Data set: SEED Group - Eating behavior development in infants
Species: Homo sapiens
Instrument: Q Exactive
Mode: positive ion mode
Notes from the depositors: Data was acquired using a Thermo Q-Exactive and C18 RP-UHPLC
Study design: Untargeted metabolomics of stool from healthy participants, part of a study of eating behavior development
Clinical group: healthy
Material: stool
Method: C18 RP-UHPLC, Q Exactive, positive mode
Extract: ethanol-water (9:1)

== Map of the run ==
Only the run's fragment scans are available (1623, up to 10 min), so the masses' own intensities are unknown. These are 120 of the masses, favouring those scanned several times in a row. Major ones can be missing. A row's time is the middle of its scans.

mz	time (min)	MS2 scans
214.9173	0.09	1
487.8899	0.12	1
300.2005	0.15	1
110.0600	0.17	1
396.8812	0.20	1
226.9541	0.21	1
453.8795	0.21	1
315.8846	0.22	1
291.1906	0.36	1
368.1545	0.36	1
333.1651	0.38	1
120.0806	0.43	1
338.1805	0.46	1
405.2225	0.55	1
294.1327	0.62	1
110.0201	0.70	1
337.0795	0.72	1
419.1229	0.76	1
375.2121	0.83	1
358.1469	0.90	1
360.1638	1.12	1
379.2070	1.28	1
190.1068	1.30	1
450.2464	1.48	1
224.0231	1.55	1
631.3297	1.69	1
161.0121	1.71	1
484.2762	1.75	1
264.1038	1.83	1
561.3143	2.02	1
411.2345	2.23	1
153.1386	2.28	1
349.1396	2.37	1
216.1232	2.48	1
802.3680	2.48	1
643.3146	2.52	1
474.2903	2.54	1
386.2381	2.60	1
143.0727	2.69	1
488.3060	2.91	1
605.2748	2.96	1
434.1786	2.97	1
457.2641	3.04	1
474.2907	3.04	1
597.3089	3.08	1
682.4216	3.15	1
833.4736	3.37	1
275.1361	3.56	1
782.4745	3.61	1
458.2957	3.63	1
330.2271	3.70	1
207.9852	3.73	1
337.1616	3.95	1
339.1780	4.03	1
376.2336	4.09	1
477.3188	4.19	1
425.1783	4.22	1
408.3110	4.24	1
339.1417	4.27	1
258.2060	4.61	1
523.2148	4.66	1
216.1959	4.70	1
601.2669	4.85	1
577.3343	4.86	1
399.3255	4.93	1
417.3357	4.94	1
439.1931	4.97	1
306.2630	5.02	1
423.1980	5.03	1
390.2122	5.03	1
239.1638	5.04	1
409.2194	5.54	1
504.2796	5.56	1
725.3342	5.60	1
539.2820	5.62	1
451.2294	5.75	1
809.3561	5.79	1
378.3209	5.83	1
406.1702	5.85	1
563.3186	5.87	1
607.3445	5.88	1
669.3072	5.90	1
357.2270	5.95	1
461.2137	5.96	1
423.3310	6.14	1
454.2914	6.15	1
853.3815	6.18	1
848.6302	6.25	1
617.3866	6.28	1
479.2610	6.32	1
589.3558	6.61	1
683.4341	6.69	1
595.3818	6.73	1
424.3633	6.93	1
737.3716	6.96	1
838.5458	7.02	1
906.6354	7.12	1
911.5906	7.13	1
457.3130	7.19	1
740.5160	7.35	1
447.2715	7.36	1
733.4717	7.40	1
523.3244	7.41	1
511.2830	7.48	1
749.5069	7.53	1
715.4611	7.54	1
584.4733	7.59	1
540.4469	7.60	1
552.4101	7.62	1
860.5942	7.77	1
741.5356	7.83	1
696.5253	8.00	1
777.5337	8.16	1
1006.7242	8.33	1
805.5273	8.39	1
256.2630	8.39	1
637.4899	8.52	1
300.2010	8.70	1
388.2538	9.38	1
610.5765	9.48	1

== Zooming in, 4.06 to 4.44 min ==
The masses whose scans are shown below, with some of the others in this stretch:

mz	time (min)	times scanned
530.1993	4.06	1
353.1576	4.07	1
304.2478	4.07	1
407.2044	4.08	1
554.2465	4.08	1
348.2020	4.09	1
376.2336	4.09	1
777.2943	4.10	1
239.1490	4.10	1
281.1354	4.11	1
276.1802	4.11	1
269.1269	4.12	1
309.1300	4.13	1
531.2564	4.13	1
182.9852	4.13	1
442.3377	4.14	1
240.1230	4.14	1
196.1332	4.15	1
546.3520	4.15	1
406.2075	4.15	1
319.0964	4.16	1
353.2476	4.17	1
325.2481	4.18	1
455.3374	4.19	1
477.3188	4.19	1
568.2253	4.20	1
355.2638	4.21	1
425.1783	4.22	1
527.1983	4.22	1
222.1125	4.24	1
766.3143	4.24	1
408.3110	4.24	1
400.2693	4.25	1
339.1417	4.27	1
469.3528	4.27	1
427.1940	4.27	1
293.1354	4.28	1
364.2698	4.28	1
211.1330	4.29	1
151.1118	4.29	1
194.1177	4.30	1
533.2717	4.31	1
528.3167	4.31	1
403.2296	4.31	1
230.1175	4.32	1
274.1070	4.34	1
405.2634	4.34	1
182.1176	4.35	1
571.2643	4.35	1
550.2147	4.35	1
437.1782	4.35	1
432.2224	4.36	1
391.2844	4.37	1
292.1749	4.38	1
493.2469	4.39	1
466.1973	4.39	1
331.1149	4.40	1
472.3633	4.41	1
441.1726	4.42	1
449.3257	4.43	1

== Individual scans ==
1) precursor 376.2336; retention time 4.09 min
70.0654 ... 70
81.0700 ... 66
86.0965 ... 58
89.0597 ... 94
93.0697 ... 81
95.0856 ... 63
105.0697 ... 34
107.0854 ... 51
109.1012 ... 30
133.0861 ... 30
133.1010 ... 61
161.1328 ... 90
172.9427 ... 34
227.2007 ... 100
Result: By mass alone: 161.1328 C12H17+, 109.1012 C8H13+, 107.0854 C8H11+, 105.0697 C8H9+, 95.0856 C7H11+, 93.0697 C7H9+, 89.0597 C4H9O2+, 86.0965 C5H12N+, 81.0700 C6H9+, 70.0654 C4H8N+. Possible markers: 89.0597 (polyethylene glycol unit), 86.0965 (leucine or isoleucine immonium), 70.0654 (proline immonium). Tentative formulas, best first: C18H34NO7+, score 0.39. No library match.

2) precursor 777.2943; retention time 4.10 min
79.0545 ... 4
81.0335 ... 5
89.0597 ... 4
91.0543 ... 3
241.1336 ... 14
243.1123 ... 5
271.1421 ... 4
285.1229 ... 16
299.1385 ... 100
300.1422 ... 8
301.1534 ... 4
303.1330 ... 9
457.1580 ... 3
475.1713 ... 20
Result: Ion C39H45N4O13+, likely [M+H]+ of C39H44N4O13; structure open. Estimated probability 0.76.
Peak formulas, by exact mass:
- 79.0545 = C6H7+
- 81.0335 = C5H5O+
- 241.1336 = C15H17N2O+
- 243.1123 = C14H15N2O2+
- 285.1229 = C16H17N2O3+
- 299.1385 = C17H19N2O3+
- 303.1330 = C16H19N2O4+
- 475.1713 = C23H27N2O9+

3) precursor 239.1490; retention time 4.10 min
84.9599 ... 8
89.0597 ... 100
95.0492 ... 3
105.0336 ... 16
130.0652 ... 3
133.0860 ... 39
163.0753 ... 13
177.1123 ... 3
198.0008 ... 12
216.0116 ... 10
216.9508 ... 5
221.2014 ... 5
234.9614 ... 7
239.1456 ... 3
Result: Likely pentaethylene glycol, OCCOCCOCCOCCOCCO (C10H22O6, [M+H]+). Estimated probability 0.82. Class: Organooxygen compounds.
Candidates for C10H22O6 [M+H]+, with the chance of each:
- pentaethylene glycol, OCCOCCOCCOCCOCCO (0.82)
- not listed (0.18)
Peak formulas, by exact mass:
- 89.0597 = C4H9O2+ (piece *CCOCCO)
- 105.0336 = C7H5O+

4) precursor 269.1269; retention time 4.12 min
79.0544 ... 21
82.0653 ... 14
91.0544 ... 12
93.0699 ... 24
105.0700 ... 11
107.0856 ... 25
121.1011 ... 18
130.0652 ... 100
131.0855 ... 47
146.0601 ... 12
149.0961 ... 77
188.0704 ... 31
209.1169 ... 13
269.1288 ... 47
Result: By mass alone: 149.0961 C10H13O+, 131.0855 C10H11+, 130.0652 C9H8N+, 121.1011 C9H13+, 107.0856 C8H11+, 105.0700 C8H9+, 93.0699 C7H9+, 91.0544 C7H7+, 82.0653 C5H8N+, 79.0544 C6H7+. Possible markers: 130.0652 (indole methylene). No formula scored well. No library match.

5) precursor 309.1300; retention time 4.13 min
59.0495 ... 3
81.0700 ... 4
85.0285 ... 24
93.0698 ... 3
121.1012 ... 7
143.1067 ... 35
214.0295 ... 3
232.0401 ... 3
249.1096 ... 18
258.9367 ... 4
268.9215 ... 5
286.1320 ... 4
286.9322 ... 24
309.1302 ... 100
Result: Ion C14H22NaO6+, likely [M+Na]+ of C14H22O6; structure open. Estimated probability 0.78.
Peak formulas, by exact mass:
- 59.0495 = C3H7O+
- 81.0700 = C6H9+
- 85.0285 = C4H5O2+
- 93.0698 = C7H9+
- 121.1012 = C9H13+
- 143.1067 = C8H15O2+
- 249.1096 = C12H18NaO4+
- 309.1302 = precursor

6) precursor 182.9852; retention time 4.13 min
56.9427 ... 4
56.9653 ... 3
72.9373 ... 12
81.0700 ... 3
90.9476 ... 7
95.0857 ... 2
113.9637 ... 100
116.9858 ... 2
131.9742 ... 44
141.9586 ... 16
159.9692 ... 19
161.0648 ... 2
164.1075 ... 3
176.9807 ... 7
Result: Likely inorganic or metal-containing ion. Estimated probability 0.80.

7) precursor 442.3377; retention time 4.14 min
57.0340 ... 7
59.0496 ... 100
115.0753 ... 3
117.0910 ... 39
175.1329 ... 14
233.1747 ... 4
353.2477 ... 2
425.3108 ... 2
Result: Likely PPG (7), CC(O)COC(C)COC(C)COC(C)COC(C)COC(C)COC(C)CO (C21H44O8, [M+NH4]+). Estimated probability 0.86. Class: Organooxygen compounds.
Candidates for C21H44O8 [M+NH4]+, with the chance of each:
- PPG (7), CC(O)COC(C)COC(C)COC(C)COC(C)COC(C)COC(C)CO (0.86)
- CC(O)COCC(C)OCC(C)OCC(C)OCC(C)OCC(C)OCC(C)O (0.03)
- not listed (0.11)
Peak formulas, by exact mass:
- 57.0340 = C3H5O+
- 59.0496 = C3H7O+
- 117.0910 = C6H13O2+
- 175.1329 = C9H19O3+

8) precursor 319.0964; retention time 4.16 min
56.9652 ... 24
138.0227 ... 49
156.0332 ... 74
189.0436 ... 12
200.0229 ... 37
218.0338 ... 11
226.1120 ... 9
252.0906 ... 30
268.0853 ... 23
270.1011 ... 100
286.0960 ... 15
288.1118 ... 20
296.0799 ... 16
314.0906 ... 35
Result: Reads as calcium adduct ion (CaC14H19N2O4+). Estimated probability 0.65.

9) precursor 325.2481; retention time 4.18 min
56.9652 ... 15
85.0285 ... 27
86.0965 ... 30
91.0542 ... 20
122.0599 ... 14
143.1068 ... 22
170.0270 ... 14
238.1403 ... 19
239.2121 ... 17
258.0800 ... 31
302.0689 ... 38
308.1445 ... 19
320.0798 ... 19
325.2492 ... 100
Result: The ion is C18H33N2O3+. This scan alone may not settle the call.

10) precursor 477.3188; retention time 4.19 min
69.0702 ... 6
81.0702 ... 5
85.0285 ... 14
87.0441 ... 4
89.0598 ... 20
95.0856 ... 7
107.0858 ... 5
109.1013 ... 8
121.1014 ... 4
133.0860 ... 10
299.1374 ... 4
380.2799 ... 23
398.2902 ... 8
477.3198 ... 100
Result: By mass alone: 121.1014 C9H13+, 109.1013 C8H13+, 107.0858 C8H11+, 95.0856 C7H11+, 89.0598 C4H9O2+, 87.0441 C4H7O2+, 85.0285 C4H5O2+, 81.0702 C6H9+, 69.0702 C5H9+. Possible markers: 89.0598 (polyethylene glycol unit). No formula scored well. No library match.

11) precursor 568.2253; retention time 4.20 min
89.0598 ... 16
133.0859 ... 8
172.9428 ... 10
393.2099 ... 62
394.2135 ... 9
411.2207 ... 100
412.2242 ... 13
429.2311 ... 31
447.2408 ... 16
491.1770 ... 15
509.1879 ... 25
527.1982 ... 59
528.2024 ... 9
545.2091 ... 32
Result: By mass alone: 89.0598 C4H9O2+. Possible markers: 89.0598 (polyethylene glycol unit). No formula scored well. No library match.

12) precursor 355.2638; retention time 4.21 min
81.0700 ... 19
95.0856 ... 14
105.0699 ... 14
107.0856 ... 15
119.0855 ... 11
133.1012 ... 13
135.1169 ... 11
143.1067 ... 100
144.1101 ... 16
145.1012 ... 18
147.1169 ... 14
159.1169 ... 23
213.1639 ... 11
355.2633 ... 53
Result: Tentative composition C24H35O2+. May be an in-source fragment. Estimated probability 0.80.
Peak formulas, by exact mass:
- 81.0700 = C6H9+
- 95.0856 = C7H11+
- 105.0699 = C8H9+
- 107.0856 = C8H11+
- 119.0855 = C9H11+
- 135.1169 = C10H15+
- 143.1067 = C8H15O2+
- 145.1012 = C11H13+
- 147.1169 = C11H15+
- 159.1169 = C12H15+
- 213.1639 = C16H21+
- 355.2633 = precursor

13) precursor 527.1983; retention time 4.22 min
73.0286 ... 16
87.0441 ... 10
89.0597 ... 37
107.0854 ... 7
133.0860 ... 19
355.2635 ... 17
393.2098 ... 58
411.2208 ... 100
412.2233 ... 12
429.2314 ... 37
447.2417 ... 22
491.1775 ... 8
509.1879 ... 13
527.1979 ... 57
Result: Mass differences fit H2O to 509.1879, SO3 to 447.2417. By mass alone: 107.0854 C8H11+, 89.0597 C4H9O2+, 87.0441 C4H7O2+, 73.0286 C3H5O2+. Possible markers: 89.0597 (polyethylene glycol unit). No formula scored well. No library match.

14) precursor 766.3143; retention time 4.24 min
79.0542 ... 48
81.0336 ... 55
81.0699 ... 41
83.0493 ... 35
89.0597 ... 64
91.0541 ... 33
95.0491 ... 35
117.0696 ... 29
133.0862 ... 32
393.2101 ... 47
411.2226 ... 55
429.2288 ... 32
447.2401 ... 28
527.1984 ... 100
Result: By mass alone: 117.0696 C9H9+, 95.0491 C6H7O+, 91.0541 C7H7+, 89.0597 C4H9O2+, 83.0493 C5H7O+, 81.0699 C6H9+, 81.0336 C5H5O+, 79.0542 C6H7+. Possible markers: 91.0541 (benzyl or tropylium), 89.0597 (polyethylene glycol unit). No formula scored well. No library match.

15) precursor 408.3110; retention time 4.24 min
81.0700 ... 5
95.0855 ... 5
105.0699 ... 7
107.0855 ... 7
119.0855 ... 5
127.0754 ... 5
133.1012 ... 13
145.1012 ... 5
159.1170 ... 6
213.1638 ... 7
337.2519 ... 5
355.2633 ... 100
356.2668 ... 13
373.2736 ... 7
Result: [M+NH4]+ of C24H38O4; a weak lead is 7alpha-hydroxy-3-oxo-5beta-cholan-24-oate, CC(CCC(=O)O)C1CCC2C3C(O)CC4CC(=O)CCC4(C)C3CCC12C or something close to it. Estimated probability 0.67. Class: Steroids and steroid derivatives.
Peak formulas, by exact mass:
- 81.0700 = C6H9+
- 95.0855 = C7H11+
- 105.0699 = C8H9+
- 107.0855 = C8H11+
- 119.0855 = C9H11+
- 127.0754 = C7H11O2+
- 145.1012 = C11H13+
- 159.1170 = C12H15+
- 213.1638 = C16H21+
- 337.2519 = C24H33O+
- 355.2633 = C24H35O2+
- 373.2736 = C24H37O3+

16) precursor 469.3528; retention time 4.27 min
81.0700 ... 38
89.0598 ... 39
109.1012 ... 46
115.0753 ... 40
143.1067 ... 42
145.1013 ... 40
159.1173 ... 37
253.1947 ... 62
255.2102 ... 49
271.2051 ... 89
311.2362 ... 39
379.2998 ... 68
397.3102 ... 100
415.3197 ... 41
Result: By mass alone: 159.1173 C12H15+, 145.1013 C11H13+, 143.1067 C8H15O2+, 115.0753 C6H11O2+, 109.1012 C8H13+, 89.0598 C4H9O2+, 81.0700 C6H9+. Possible markers: 89.0598 (polyethylene glycol unit). No formula scored well. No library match.

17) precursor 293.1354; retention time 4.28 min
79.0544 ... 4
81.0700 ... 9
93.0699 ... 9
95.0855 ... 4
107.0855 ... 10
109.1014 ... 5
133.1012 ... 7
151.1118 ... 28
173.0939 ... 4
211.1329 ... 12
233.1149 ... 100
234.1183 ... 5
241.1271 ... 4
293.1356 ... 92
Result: Tentative composition C14H22NaO5+. Estimated probability 0.69.
Peak formulas, by exact mass:
- 81.0700 = C6H9+
- 93.0699 = C7H9+
- 107.0855 = C8H11+
- 109.1014 = C8H13+
- 151.1118 = C10H15O+
- 173.0939 = C10H14NaO+
- 211.1329 = C12H19O3+
- 233.1149 = C12H18NaO3+
- 293.1356 = precursor

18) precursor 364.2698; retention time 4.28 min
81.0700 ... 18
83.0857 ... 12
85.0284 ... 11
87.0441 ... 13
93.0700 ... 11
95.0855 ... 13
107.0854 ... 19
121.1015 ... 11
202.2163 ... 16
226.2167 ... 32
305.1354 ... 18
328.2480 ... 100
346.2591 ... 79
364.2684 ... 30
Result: Ion C18H38NO6+, likely [M+H]+ of C18H37NO6; structure open. Estimated probability 0.74.
Peak formulas, by exact mass:
- 81.0700 = C6H9+
- 83.0857 = C6H11+
- 85.0284 = C4H5O2+
- 87.0441 = C4H7O2+
- 93.0700 = C7H9+
- 95.0855 = C7H11+
- 107.0854 = C8H11+
- 121.1015 = C9H13+
- 202.2163 = C12H28NO+
- 226.2167 = C14H28NO+
- 328.2480 = C18H34NO4+
- 346.2591 = C18H36NO5+
- 364.2684 = precursor

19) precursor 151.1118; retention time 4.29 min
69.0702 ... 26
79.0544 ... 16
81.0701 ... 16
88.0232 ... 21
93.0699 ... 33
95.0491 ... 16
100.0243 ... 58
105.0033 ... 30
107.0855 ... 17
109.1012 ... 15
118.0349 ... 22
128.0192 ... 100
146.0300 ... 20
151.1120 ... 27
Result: The ion is C10H15O+. Much of the strong signal is not assigned to this ion.

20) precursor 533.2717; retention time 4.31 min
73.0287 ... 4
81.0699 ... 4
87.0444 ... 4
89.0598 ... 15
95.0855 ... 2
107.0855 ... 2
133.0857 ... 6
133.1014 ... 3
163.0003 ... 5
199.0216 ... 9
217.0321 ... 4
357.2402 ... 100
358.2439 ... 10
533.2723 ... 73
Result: Ion C27H42NaO9+, likely [M+Na]+ of C27H42O9; structure open. Estimated probability 0.85. Class: Steroids and steroid derivatives.
Candidates for C27H42O9 [M+Na]+, with the chance of each:
- 17alpha-hydroxypregnanolone glucuronide, CC(=O)C1(O)CCC2C3CCC4CC(OC5OC(C(=O)O)C(O)C(O)C5O)CCC4(C)C3CCC21C (0.08)
- CC12CCC(O)CC1CCC1C2CCC2(C)C(C(=O)COC3OC(C(=O)O)C(O)C(O)C3O)CCC12 (0.06)
- not listed (0.86)
Peak formulas, by exact mass:
- 87.0444 = C4H7O2+
- 89.0598 = C4H9O2+
- 163.0003 = C6H4NaO4+
- 199.0216 = C6H8NaO6+
- 217.0321 = C6H10NaO7+
- 357.2402 = C21H34NaO3+
- 533.2723 = precursor

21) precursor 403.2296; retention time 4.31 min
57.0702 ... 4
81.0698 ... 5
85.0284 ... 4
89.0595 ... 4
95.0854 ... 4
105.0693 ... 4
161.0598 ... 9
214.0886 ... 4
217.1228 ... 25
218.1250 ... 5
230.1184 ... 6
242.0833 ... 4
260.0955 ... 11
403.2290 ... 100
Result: By mass alone: 105.0693 C8H9+, 95.0854 C7H11+, 89.0595 C4H9O2+, 85.0284 C4H5O2+, 81.0698 C6H9+, 57.0702 C4H9+. Possible markers: 89.0595 (polyethylene glycol unit). No formula scored well. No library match.

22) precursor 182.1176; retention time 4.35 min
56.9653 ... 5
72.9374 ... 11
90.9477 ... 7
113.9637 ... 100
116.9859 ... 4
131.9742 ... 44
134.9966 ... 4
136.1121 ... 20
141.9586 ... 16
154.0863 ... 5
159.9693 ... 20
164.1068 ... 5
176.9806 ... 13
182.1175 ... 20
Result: Tentative composition C10H16NO2+. This ion alone may not settle the call. Much of the strong signal is not assigned to this ion.

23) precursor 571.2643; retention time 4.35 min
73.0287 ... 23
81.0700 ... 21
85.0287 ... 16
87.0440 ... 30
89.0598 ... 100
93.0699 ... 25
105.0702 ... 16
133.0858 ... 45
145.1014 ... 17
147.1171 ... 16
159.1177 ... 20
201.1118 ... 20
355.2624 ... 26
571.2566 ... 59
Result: By mass alone: 147.1171 C11H15+, 145.1014 C11H13+, 105.0702 C8H9+, 93.0699 C7H9+, 89.0598 C4H9O2+, 87.0440 C4H7O2+, 85.0287 C4H5O2+, 81.0700 C6H9+, 73.0287 C3H5O2+. Possible markers: 89.0598 (polyethylene glycol unit). No formula scored well. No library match.

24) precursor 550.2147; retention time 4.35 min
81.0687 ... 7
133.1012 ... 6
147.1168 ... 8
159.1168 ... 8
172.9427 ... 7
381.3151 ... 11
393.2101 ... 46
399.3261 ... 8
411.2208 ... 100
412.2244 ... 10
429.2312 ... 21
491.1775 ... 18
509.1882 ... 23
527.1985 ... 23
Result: By mass alone: 159.1168 C12H15+, 147.1168 C11H15+. No formula scored well. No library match.

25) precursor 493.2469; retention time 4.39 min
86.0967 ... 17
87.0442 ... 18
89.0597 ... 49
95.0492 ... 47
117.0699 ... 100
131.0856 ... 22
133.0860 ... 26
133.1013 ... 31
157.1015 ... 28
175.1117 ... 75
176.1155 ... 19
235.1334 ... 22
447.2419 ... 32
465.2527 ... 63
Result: Mass differences fit CO to 465.2527, CH2O2 to 447.2419. By mass alone: 157.1015 C12H13+, 131.0856 C10H11+, 117.0699 C9H9+, 95.0492 C6H7O+, 89.0597 C4H9O2+, 87.0442 C4H7O2+, 86.0967 C5H12N+. Possible markers: 89.0597 (polyethylene glycol unit), 86.0967 (leucine or isoleucine immonium). No formula scored well. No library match.

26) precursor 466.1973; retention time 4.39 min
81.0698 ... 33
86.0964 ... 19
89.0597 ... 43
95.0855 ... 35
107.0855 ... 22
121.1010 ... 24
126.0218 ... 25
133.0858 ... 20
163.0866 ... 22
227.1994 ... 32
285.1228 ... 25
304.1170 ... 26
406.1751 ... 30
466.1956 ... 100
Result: Tentative composition C25H28N3O6+. This scan alone may not settle the call. Estimated probability 0.70.
Peak formulas, by exact mass:
- 81.0698 = C6H9+
- 86.0964 = C5H12N+
- 95.0855 = C7H11+
- 107.0855 = C8H11+
- 121.1010 = C9H13+
- 163.0866 = C9H11N2O+
- 285.1228 = C16H17N2O3+
- 304.1170 = C16H18NO5+
- 406.1751 = C23H24N3O4+
- 466.1956 = precursor

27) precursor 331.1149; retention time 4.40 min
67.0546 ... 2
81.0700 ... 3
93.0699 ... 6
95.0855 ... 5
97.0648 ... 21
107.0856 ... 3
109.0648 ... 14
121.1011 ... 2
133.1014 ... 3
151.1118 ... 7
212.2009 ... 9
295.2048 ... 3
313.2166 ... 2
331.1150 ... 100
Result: Tentative composition C16H20NaO6+. This scan alone may not settle the call. Estimated probability 0.84.
Peak formulas, by exact mass:
- 67.0546 = C5H7+
- 81.0700 = C6H9+
- 93.0699 = C7H9+
- 95.0855 = C7H11+
- 97.0648 = C6H9O+
- 107.0856 = C8H11+
- 109.0648 = C7H9O+
- 121.1011 = C9H13+
- 151.1118 = C10H15O+
- 331.1150 = precursor

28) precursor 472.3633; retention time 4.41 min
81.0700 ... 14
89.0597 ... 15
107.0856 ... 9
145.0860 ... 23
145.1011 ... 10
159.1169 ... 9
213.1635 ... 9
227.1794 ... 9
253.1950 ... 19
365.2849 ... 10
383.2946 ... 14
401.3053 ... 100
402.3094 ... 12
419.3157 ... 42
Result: Ion C26H50NO6+, likely [M+NH4]+ of C26H46O6; structure open. Estimated probability 0.88.
Candidates for C26H46O6 [M+NH4]+, with the chance of each:
- 27-Norcholestanehexol, CC(CCC(O)C(O)CO)C1CCC2C3C(O)CC4CC(O)CCC4(C)C3CC(O)C12C (0.44)
- not listed (0.56)
Peak formulas, by exact mass:
- 81.0700 = C6H9+
- 107.0856 = C8H11+
- 145.0860 = C7H13O3+
- 145.1011 = C11H13+
- 159.1169 = C12H15+
- 213.1635 = C16H21+
- 227.1794 = C17H23+
- 253.1950 = C19H25+
- 383.2946 = C26H39O2+
- 401.3053 = C26H41O3+
- 419.3157 = C26H43O4+

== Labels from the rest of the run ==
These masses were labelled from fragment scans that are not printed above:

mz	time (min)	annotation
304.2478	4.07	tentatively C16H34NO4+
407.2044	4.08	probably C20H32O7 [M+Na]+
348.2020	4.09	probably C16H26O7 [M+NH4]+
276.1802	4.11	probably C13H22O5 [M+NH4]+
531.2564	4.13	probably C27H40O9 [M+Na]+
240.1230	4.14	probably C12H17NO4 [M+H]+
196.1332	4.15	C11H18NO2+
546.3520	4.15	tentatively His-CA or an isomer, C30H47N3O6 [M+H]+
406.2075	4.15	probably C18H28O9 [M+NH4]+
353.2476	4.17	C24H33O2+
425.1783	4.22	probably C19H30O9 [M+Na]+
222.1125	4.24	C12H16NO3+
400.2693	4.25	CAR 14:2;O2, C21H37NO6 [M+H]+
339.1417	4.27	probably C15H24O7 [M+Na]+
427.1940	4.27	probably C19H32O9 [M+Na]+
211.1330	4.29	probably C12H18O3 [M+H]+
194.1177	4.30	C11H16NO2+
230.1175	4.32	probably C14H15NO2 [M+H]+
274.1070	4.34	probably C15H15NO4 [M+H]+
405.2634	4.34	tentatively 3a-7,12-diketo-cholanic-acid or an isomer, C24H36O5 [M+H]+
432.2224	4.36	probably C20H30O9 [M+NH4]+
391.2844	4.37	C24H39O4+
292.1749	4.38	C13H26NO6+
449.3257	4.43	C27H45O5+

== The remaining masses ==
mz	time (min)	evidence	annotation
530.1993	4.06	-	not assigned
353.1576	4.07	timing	probably [M+Na]+ of the molecule that gives 348.2020 (C16H26O7)
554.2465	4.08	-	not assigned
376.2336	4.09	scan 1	not assigned
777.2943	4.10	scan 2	probably C39H44N4O13 [M+H]+
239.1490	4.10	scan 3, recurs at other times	likely pentaethylene glycol, C10H22O6 [M+H]+, usually a lab contaminant (perhaps background, or a peak's tail)
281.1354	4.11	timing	probably [M+Na]+ of the molecule that gives 276.1802 (C13H22O5)
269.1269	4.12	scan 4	not assigned
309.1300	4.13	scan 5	probably C14H22O6 [M+Na]+
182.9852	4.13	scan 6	probably an inorganic or metal-containing ion
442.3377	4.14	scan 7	likely PPG (7), C21H44O8 [M+NH4]+, usually a lab contaminant
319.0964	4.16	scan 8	probably a calcium adduct ion
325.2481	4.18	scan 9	probably C18H33N2O3+
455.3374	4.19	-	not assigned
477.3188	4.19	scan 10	not assigned
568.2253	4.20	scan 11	not assigned
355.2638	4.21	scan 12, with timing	probably [M+H-2H2O]+ of the molecule that gives 408.3110 (tentatively 7alpha-hydroxy-3-oxo-5beta-cholan-24-oate or an isomer)
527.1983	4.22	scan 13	not assigned
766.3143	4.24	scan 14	not assigned
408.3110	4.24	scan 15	tentatively 7alpha-hydroxy-3-oxo-5beta-cholan-24-oate or an isomer, C24H38O4 [M+NH4]+
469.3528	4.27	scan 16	not assigned
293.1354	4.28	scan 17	tentatively C14H22NaO5+
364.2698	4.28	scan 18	probably C18H37NO6 [M+H]+
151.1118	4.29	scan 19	probably C10H15O+ (the spectrum may be mixed)
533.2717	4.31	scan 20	probably C27H42O9 [M+Na]+
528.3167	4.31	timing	probably [M+NH4]+ of the molecule that gives 533.2717 (C27H42O9)
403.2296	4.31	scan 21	not assigned
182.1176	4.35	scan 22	tentatively C10H16NO2+ (the spectrum may be mixed)
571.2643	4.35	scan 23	not assigned
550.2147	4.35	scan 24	not assigned
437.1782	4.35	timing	probably [M+Na]+ of the molecule that gives 432.2224 (C20H30O9)
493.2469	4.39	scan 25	not assigned
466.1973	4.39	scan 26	tentatively C25H28N3O6+
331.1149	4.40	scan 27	tentatively C16H20NaO6+
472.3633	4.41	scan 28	probably C26H46O6 [M+NH4]+
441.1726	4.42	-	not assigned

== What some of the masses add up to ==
- At 4.09 min, 2 masses probably come from one molecule, C16H26O7: 348.2020 [M+NH4]+ and 353.1576 [M+Na]+.
- At 4.11 min, 2 masses probably come from one molecule, C13H22O5: 276.1802 [M+NH4]+ and 281.1354 [M+Na]+.
- At 4.24 min, 2 masses probably come from one molecule, tentatively 7alpha-hydroxy-3-oxo-5beta-cholan-24-oate or an isomer (C24H38O4): 408.3110 [M+NH4]+ and 355.2638 [M+H-2H2O]+.
- At 4.31 min, 2 masses probably come from one molecule, C27H42O9: 533.2717 [M+Na]+ and 528.3167 [M+NH4]+.
- At 4.36 min, 2 masses probably come from one molecule, C20H30O9: 432.2224 [M+NH4]+ and 437.1782 [M+Na]+.